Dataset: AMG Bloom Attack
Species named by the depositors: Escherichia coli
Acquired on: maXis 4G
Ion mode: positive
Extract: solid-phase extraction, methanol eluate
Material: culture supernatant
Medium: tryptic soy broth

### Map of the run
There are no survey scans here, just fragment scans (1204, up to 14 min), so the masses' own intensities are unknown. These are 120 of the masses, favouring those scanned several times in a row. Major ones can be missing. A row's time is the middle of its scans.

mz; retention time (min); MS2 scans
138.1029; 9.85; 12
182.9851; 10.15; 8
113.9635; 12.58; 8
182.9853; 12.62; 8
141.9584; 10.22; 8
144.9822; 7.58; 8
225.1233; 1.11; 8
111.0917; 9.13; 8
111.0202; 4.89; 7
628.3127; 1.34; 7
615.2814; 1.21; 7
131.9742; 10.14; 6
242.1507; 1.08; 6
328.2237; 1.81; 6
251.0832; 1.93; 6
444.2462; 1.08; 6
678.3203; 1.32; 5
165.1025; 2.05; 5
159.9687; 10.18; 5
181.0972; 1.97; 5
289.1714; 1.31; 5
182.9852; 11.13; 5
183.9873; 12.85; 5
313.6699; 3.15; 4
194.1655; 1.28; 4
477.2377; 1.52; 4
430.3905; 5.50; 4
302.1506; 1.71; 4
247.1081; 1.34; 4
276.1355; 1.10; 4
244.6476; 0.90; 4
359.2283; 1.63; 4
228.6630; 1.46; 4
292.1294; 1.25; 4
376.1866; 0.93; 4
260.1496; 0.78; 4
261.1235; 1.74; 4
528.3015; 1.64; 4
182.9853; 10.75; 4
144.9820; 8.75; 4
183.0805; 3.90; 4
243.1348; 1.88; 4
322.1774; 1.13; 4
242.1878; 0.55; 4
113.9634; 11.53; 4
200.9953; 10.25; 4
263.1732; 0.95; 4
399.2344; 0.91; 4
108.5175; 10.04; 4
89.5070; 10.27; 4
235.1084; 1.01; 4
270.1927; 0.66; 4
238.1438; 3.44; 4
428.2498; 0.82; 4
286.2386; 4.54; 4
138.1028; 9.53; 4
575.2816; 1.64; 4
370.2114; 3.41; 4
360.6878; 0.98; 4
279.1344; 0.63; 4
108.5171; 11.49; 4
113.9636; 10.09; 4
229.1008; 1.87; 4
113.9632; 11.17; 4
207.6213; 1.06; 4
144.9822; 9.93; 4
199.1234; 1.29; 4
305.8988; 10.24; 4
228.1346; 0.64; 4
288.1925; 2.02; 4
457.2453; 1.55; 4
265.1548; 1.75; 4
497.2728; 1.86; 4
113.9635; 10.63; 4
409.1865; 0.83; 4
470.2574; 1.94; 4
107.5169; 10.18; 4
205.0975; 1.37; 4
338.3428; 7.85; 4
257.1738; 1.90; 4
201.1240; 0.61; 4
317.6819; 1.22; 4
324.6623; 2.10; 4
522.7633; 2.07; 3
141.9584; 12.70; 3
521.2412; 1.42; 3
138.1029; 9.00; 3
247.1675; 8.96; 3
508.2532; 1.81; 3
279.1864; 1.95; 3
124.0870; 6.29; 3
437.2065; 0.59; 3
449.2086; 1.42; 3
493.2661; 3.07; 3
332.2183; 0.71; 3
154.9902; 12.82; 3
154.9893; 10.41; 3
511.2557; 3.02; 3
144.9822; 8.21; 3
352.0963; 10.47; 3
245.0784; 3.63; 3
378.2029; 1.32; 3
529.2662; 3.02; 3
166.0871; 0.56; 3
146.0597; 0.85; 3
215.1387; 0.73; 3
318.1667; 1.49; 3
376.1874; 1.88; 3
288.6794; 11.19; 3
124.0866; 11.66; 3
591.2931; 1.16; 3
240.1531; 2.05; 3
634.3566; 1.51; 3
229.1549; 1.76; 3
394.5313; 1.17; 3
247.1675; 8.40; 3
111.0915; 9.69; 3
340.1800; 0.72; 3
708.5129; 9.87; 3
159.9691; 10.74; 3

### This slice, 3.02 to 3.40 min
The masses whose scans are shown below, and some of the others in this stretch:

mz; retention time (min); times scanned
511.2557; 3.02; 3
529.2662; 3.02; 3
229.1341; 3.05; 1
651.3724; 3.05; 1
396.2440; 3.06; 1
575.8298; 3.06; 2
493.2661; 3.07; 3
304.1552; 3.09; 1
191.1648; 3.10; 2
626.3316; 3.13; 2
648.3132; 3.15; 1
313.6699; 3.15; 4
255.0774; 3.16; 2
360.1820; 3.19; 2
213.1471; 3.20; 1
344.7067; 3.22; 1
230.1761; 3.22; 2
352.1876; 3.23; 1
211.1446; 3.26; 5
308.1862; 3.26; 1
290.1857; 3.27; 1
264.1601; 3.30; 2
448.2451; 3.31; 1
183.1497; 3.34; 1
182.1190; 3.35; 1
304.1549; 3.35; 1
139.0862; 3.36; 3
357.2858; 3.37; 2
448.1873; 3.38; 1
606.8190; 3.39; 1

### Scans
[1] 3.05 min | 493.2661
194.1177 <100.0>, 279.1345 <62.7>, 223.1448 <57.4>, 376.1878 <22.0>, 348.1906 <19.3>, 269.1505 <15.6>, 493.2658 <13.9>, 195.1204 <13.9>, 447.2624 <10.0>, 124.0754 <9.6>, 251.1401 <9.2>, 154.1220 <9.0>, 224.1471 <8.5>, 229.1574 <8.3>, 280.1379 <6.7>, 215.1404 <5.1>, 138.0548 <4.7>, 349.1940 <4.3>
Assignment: Ion C24H37N4O7+, likely [M+H]+ of C24H36N4O7; structure open. Estimated probability 0.87.
Fragment ions: 124.0754 C7H10NO+; 138.0548 C7H8NO2+; 154.1220 C9H16NO+; 194.1177 C11H16NO2+; 223.1448 C12H19N2O2+; 229.1574 C16H21O+; 279.1345 C14H19N2O4+; 348.1906 C18H26N3O4+; 376.1878 C19H26N3O5+; 447.2624 C23H35N4O5+; 493.2658 C24H37N4O7+ (precursor)

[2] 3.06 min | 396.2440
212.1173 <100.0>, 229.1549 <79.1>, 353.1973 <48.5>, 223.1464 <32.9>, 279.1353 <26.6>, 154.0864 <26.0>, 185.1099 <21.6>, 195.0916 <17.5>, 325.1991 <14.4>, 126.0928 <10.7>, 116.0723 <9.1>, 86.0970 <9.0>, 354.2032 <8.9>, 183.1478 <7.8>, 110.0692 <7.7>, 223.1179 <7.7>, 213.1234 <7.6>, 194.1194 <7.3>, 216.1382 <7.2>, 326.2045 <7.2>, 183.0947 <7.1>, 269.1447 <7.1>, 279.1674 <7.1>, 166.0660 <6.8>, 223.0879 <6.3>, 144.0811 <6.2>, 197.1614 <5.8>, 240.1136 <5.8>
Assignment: Low-mass fragments fit 144.0811 C10H10N+, 86.0970 C5H12N+.

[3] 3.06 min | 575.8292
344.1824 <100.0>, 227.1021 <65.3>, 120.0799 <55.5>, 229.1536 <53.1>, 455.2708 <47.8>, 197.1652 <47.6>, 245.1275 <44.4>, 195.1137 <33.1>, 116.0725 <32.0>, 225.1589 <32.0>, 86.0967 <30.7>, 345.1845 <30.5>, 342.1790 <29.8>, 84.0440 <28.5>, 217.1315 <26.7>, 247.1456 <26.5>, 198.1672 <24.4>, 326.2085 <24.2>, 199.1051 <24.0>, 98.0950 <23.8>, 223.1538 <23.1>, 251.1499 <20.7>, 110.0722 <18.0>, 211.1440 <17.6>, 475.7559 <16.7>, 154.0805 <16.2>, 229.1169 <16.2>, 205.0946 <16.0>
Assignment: Low-mass fragments fit 98.0950 C6H12N+, 86.0967 C5H12N+. Often a marker: 86.0967 (leucine or isoleucine immonium); isomers are possible.

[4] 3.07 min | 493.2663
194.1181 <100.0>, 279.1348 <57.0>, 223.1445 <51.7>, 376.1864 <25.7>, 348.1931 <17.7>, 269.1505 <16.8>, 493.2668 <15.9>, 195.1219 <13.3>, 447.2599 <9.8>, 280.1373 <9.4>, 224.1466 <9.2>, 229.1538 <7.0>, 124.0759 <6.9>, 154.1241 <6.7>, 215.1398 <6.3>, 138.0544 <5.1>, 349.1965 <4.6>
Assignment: Ion C24H37N4O7+, likely [M+H]+ of C24H36N4O7; structure open. Estimated probability 0.87.
Fragment ions: 124.0759 C7H10NO+; 138.0544 C7H8NO2+; 194.1181 C11H16NO2+; 215.1398 C10H19N2O3+; 223.1445 C12H19N2O2+; 229.1538 C11H21N2O3+; 279.1348 C14H19N2O4+; 376.1864 C19H26N3O5+; 447.2599 C23H35N4O5+; 493.2668 C24H37N4O7+ (precursor)

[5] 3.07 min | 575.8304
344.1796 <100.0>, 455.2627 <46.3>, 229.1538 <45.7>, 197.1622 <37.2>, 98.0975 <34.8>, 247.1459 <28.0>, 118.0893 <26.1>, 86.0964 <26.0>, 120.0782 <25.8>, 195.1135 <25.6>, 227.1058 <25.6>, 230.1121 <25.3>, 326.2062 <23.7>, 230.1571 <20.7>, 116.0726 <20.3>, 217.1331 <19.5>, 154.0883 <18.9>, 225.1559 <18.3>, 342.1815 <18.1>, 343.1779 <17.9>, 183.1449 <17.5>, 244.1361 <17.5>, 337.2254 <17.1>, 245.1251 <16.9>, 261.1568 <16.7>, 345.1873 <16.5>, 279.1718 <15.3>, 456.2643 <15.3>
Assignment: Low-mass fragments fit 98.0975 C6H12N+, 86.0964 C5H12N+. Often a marker: 86.0964 (leucine or isoleucine immonium); isomers are possible.

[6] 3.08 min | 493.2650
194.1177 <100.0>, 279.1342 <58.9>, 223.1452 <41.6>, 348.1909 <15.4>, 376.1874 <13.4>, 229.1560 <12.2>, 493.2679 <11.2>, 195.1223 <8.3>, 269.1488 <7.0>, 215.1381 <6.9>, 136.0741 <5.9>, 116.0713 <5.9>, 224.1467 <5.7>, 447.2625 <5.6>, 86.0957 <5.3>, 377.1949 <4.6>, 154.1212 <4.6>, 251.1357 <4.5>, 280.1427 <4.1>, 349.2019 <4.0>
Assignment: Ion C24H37N4O7+, likely [M+H]+ of C24H36N4O7; structure open. Estimated probability 0.86.
Fragment ions: 86.0957 C5H12N+; 116.0713 C5H10NO2+; 154.1212 C9H16NO+; 194.1177 C11H16NO2+; 215.1381 C10H19N2O3+; 251.1357 C8H19N4O5+; 269.1488 C13H21N2O4+; 279.1342 C14H19N2O4+; 348.1909 C18H26N3O4+; 376.1874 C19H26N3O5+; 447.2625 C23H35N4O5+; 493.2679 C24H37N4O7+ (precursor)

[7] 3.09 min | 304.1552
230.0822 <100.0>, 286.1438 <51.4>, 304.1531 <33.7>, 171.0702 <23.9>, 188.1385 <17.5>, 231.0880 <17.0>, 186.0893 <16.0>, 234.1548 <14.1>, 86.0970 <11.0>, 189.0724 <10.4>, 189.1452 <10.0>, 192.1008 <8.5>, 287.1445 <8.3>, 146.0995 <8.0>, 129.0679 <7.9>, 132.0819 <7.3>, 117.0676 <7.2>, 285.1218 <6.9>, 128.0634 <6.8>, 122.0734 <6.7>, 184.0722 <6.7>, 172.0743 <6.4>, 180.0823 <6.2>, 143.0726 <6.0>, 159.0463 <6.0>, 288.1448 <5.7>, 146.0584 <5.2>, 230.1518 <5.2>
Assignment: Ion C17H22NO4+, likely [M+H]+ of C17H21NO4; structure open. Estimated probability 0.82.
Fragment ions: 86.0970 C5H12N+; 129.0679 C10H9+; 132.0819 C9H10N+; 146.0584 C9H8NO+; 186.0893 C12H12NO+; 192.1008 C11H14NO2+; 230.0822 C13H12NO3+; 230.1518 C15H20NO+; 286.1438 C17H20NO3+; 304.1531 C17H22NO4+ (precursor)

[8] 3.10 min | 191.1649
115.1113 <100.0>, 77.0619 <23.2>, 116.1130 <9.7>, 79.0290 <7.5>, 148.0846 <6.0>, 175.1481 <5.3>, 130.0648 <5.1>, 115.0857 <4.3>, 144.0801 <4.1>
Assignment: Ion C10H23O3+, likely [M+H]+ of C10H22O3; structure open. A better scan would help confirm this. Estimated probability 0.84.
Possible structures for C10H22O3 [M+H]+ (probability): 1-(1-butoxypropan-2-yloxy)propan-2-ol, CCCCOCC(C)OCC(C)O 0.12; not listed 0.88
Fragment ions: 115.1113 C7H15O+

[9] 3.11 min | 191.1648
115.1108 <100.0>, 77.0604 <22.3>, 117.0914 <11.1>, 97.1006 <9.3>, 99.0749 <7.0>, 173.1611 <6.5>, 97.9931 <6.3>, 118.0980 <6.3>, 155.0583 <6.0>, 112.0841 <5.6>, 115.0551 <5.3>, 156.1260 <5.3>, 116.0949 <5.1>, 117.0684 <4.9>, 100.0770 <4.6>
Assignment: Ion C10H23O3+, likely [M+H]+ of C10H22O3; structure open. Estimated probability 0.86. Likely class: Organooxygen compounds. A better scan would help confirm this.
Possible structures for C10H22O3 [M+H]+ (probability): 1-(1-butoxypropan-2-yloxy)propan-2-ol, CCCCOCC(C)OCC(C)O 0.12; not listed 0.88
Fragment ions: 77.0604 C3H9O2+; 97.1006 C7H13+; 115.1108 C7H15O+; 117.0914 C6H13O2+

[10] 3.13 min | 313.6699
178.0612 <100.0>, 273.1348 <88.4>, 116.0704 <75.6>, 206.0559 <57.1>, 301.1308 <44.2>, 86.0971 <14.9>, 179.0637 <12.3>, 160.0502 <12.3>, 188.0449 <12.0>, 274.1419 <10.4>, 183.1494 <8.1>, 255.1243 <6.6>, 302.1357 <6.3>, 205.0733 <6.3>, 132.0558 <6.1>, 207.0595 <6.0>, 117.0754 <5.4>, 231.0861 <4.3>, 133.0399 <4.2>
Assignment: Low-mass fragments fit 86.0971 C5H12N+.

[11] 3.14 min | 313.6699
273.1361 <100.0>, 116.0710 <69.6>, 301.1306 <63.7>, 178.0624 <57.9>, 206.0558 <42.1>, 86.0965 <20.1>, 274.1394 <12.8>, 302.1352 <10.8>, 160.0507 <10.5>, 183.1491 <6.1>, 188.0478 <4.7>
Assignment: Low-mass fragments fit 86.0965 C5H12N+. Often a marker: 86.0965 (leucine or isoleucine immonium); isomers are possible.

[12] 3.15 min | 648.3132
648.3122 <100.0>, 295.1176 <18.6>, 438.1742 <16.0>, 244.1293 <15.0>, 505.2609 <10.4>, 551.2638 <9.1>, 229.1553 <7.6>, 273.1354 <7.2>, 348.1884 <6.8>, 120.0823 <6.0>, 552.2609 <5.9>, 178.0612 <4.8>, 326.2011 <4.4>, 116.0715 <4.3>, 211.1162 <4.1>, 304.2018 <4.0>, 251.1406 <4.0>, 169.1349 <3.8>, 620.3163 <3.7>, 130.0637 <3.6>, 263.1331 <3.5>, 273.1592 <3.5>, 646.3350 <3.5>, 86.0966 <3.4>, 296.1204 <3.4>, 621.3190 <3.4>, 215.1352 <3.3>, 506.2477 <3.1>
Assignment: Ion C31H43N7NaO7+, likely [M+Na]+ of C31H43N7O7; structure open. Estimated probability 0.90. Likely class: Carboxylic acids and derivatives. Another ion of the same compound would help confirm this.
Fragment ions: 86.0966 C5H12N+; 116.0715 C5H10NO2+; 169.1349 C9H17N2O+; 215.1352 C8H20N2NaO3+; 551.2638 C28H35N6O6+; 620.3163 C30H43N7NaO6+; 648.3122 C31H43N7NaO7+ (precursor)

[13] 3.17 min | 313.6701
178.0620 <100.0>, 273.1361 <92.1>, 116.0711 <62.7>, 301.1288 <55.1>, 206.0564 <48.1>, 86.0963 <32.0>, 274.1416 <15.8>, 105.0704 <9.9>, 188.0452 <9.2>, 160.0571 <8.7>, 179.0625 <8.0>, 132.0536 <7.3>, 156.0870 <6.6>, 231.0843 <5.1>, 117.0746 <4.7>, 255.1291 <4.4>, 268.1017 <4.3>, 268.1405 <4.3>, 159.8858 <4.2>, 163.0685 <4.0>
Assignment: Low-mass fragments fit 105.0704 C8H9+, 86.0963 C5H12N+. Often a marker: 86.0963 (leucine or isoleucine immonium); isomers are possible.

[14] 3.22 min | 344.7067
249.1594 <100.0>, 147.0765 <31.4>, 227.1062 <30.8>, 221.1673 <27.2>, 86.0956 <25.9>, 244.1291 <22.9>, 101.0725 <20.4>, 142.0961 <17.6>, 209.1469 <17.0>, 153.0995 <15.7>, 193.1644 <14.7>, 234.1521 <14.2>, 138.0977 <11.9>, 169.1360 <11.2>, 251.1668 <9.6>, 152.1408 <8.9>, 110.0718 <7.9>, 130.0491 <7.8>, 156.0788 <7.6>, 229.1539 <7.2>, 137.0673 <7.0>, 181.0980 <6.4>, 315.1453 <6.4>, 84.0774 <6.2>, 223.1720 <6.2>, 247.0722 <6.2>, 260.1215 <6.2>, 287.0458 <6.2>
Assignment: Low-mass fragments fit 86.0956 C5H12N+. Often a marker: 86.0956 (leucine or isoleucine immonium); isomers are possible.

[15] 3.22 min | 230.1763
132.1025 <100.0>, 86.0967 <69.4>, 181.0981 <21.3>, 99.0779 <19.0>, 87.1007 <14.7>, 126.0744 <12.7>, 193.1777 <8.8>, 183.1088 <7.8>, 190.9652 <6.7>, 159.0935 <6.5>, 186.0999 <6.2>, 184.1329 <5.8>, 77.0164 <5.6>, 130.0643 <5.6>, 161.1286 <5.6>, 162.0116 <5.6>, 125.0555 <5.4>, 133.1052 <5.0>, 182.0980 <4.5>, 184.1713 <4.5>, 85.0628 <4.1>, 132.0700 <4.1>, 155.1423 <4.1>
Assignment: Ion C12H24NO3+, likely [M+H]+ of C12H23NO3; structure open. Estimated probability 0.91. Likely class: Carboxylic acids and derivatives. A better scan would help confirm this.
Fragment ions: 86.0967 C5H12N+; 132.1025 C6H14NO2+; 155.1423 C10H19O+; 184.1329 C10H18NO2+

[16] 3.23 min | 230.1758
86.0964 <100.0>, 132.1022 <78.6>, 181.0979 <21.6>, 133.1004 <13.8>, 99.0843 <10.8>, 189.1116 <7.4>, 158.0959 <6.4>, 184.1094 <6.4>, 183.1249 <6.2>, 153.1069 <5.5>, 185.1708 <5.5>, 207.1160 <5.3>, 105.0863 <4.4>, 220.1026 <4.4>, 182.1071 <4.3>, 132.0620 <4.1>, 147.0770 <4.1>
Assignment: Ion C12H24NO3+, likely [M+H]+ of C12H23NO3; structure open. Estimated probability 0.93. Likely class: Carboxylic acids and derivatives. A better scan would help confirm this.
Fragment ions: 86.0964 C5H12N+; 132.1022 C6H14NO2+; 133.1004 C10H13+

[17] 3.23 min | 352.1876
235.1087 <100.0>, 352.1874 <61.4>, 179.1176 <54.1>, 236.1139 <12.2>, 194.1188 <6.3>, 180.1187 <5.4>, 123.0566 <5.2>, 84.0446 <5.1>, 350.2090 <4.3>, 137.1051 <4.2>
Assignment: Low-mass fragments fit 84.0446 C4H6NO+. Formula candidates: C17H26N3O5+, score 0.15.

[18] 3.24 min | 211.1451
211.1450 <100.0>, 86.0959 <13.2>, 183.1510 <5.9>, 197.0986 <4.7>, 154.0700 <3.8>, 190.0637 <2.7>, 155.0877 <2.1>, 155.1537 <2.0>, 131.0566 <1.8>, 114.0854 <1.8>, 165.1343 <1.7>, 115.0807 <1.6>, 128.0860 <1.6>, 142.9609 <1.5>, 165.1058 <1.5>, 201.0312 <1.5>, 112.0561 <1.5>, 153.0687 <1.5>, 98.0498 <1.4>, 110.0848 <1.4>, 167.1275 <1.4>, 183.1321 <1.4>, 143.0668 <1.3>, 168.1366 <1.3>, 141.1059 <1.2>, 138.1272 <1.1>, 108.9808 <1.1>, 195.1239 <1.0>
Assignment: Best ion formula, uncertain: C11H19N2O2+.

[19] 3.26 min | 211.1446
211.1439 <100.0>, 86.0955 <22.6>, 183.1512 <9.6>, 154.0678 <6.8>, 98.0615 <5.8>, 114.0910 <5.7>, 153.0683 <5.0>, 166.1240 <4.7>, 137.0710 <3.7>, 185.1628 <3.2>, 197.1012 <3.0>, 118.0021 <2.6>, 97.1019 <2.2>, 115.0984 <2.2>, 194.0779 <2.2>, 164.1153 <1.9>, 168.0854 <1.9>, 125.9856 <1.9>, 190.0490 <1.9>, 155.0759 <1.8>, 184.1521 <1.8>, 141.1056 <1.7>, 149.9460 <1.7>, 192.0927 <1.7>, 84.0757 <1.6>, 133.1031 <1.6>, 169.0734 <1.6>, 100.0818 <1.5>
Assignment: [M+H]+ of C11H18N2O2; a weak lead is Cyclo(proline-leucine), CC(C)CC1NC(=O)C2CCCN2C1=O or something close to it. Estimated probability 0.55. Likely class: Carboxylic acids and derivatives.
Possible structures for C11H18N2O2 [M+H]+ (probability): Cyclo(proline-leucine), CC(C)CC1NC(=O)C2CCCN2C1=O 0.34; CCCCC1NC(=O)C2CCCN2C1=O 0.04; not listed 0.62
Fragment ions: 86.0955 C5H12N+; 97.1019 C7H13+; 114.0910 C6H12NO+; 137.0710 C7H9N2O+; 166.1240 C10H16NO+; 211.1439 C11H19N2O2+ (precursor)

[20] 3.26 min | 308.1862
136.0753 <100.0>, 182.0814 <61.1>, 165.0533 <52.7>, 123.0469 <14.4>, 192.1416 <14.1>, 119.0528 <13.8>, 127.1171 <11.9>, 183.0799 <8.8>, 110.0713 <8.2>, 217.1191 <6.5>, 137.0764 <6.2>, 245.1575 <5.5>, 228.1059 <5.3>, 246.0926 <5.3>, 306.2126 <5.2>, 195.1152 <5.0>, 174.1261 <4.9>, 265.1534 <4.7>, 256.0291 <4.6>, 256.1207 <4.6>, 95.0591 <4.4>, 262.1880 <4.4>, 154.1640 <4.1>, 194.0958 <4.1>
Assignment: [M+H]+ of C17H25NO4; probably Tyr-C8:0, CCCCCCCC(=O)NC(Cc1ccc(O)cc1)C(=O)O or a near isomer. Estimated probability 0.70. Likely class: Carboxylic acids and derivatives. A better scan would help confirm this.
Possible structures for C17H25NO4 [M+H]+ (probability): Tyr-C8:0, CCCCCCCC(=O)NC(Cc1ccc(O)cc1)C(=O)O 0.28; not listed 0.72
Fragment ions: 136.0753 C8H10NO+; 165.0533 C9H9O3+; 174.1261 C12H16N+; 182.0814 C9H12NO3+; 194.0958 C14H12N+; 195.1152 C15H15+

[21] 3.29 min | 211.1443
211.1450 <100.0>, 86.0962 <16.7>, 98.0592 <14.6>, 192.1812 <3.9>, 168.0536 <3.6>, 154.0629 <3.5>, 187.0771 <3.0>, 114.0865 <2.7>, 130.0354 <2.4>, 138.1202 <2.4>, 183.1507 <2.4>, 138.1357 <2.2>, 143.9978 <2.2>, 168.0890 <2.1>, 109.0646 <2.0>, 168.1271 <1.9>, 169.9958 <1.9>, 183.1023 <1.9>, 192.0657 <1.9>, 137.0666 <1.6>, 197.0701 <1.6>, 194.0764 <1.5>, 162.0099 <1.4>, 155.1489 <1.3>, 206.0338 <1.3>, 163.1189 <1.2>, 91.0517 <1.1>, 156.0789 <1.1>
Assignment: Ion C11H19N2O2+, likely [M+H]+ of C11H18N2O2; structure open. Estimated probability 0.81. Likely class: Carboxylic acids and derivatives.
Fragment ions: 86.0962 C5H12N+; 91.0517 C2H7N2O2+; 98.0592 C5H8NO+; 109.0646 C7H9O+; 183.1507 C10H19N2O+; 211.1450 C11H19N2O2+ (precursor)

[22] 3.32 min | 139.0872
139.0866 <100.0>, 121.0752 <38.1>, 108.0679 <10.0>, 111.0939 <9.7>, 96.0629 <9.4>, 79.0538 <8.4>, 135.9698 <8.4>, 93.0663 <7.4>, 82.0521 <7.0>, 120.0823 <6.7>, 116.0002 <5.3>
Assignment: Ion C7H11N2O+, likely [M+H]+ of C7H10N2O; structure open. Estimated probability 0.86.
Possible structures for C7H10N2O [M+H]+ (probability): 1,2,3a,4,5,6-hexahydroindazol-3-one, O=C1NNC2=CCCCC12 0.13; 2-(2-amino-4-pyridinyl)ethanol, Nc1cc(CCO)ccn1 0.07; 6-methyl-6,7-dihydro-5H-pyrrolo[1,2-a]imidazol-7-ol, CC1Cn2ccnc2C1O 0.04; not listed 0.76
Fragment ions: 79.0538 C6H7+; 121.0752 C7H9N2+; 139.0866 C7H11N2O+ (precursor)

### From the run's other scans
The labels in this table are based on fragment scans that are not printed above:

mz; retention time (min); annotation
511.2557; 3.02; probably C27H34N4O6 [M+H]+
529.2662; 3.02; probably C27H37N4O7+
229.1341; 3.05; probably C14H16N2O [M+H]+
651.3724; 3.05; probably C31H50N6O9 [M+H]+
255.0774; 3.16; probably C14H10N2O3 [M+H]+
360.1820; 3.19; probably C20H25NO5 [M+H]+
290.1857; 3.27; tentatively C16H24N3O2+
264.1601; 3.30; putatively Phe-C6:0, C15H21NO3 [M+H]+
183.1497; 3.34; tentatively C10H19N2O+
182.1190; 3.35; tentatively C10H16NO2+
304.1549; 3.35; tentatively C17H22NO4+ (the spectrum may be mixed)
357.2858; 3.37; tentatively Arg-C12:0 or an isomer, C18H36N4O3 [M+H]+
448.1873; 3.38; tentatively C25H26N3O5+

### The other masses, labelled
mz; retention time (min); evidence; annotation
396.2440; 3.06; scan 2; not assigned
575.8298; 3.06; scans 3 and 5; not assigned
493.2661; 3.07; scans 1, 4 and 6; probably C24H36N4O7 [M+H]+
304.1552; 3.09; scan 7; probably C17H21NO4 [M+H]+
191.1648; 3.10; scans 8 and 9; probably C10H22O3 [M+H]+
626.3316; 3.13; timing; probably [M+H]+ of the molecule that gives 648.3132 (C31H43N7O7)
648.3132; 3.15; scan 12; probably C31H43N7O7 [M+Na]+
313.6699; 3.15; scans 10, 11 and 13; not assigned
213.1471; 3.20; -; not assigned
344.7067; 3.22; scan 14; not assigned
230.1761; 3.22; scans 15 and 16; probably C12H23NO3 [M+H]+
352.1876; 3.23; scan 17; not assigned
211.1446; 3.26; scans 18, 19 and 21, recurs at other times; tentatively Cyclo(proline-leucine) or an isomer, C11H18N2O2 [M+H]+ (perhaps background, or a peak's tail)
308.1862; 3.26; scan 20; likely Tyr-C8:0 or an isomer, C17H25NO4 [M+H]+
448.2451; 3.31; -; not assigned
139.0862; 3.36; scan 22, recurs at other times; probably C7H10N2O [M+H]+ (perhaps background, or a peak's tail)
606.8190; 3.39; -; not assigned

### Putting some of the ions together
- At 3.15 min, 2 masses probably come from one molecule, C31H43N7O7: 648.3132 [M+Na]+ and 626.3316 [M+H]+.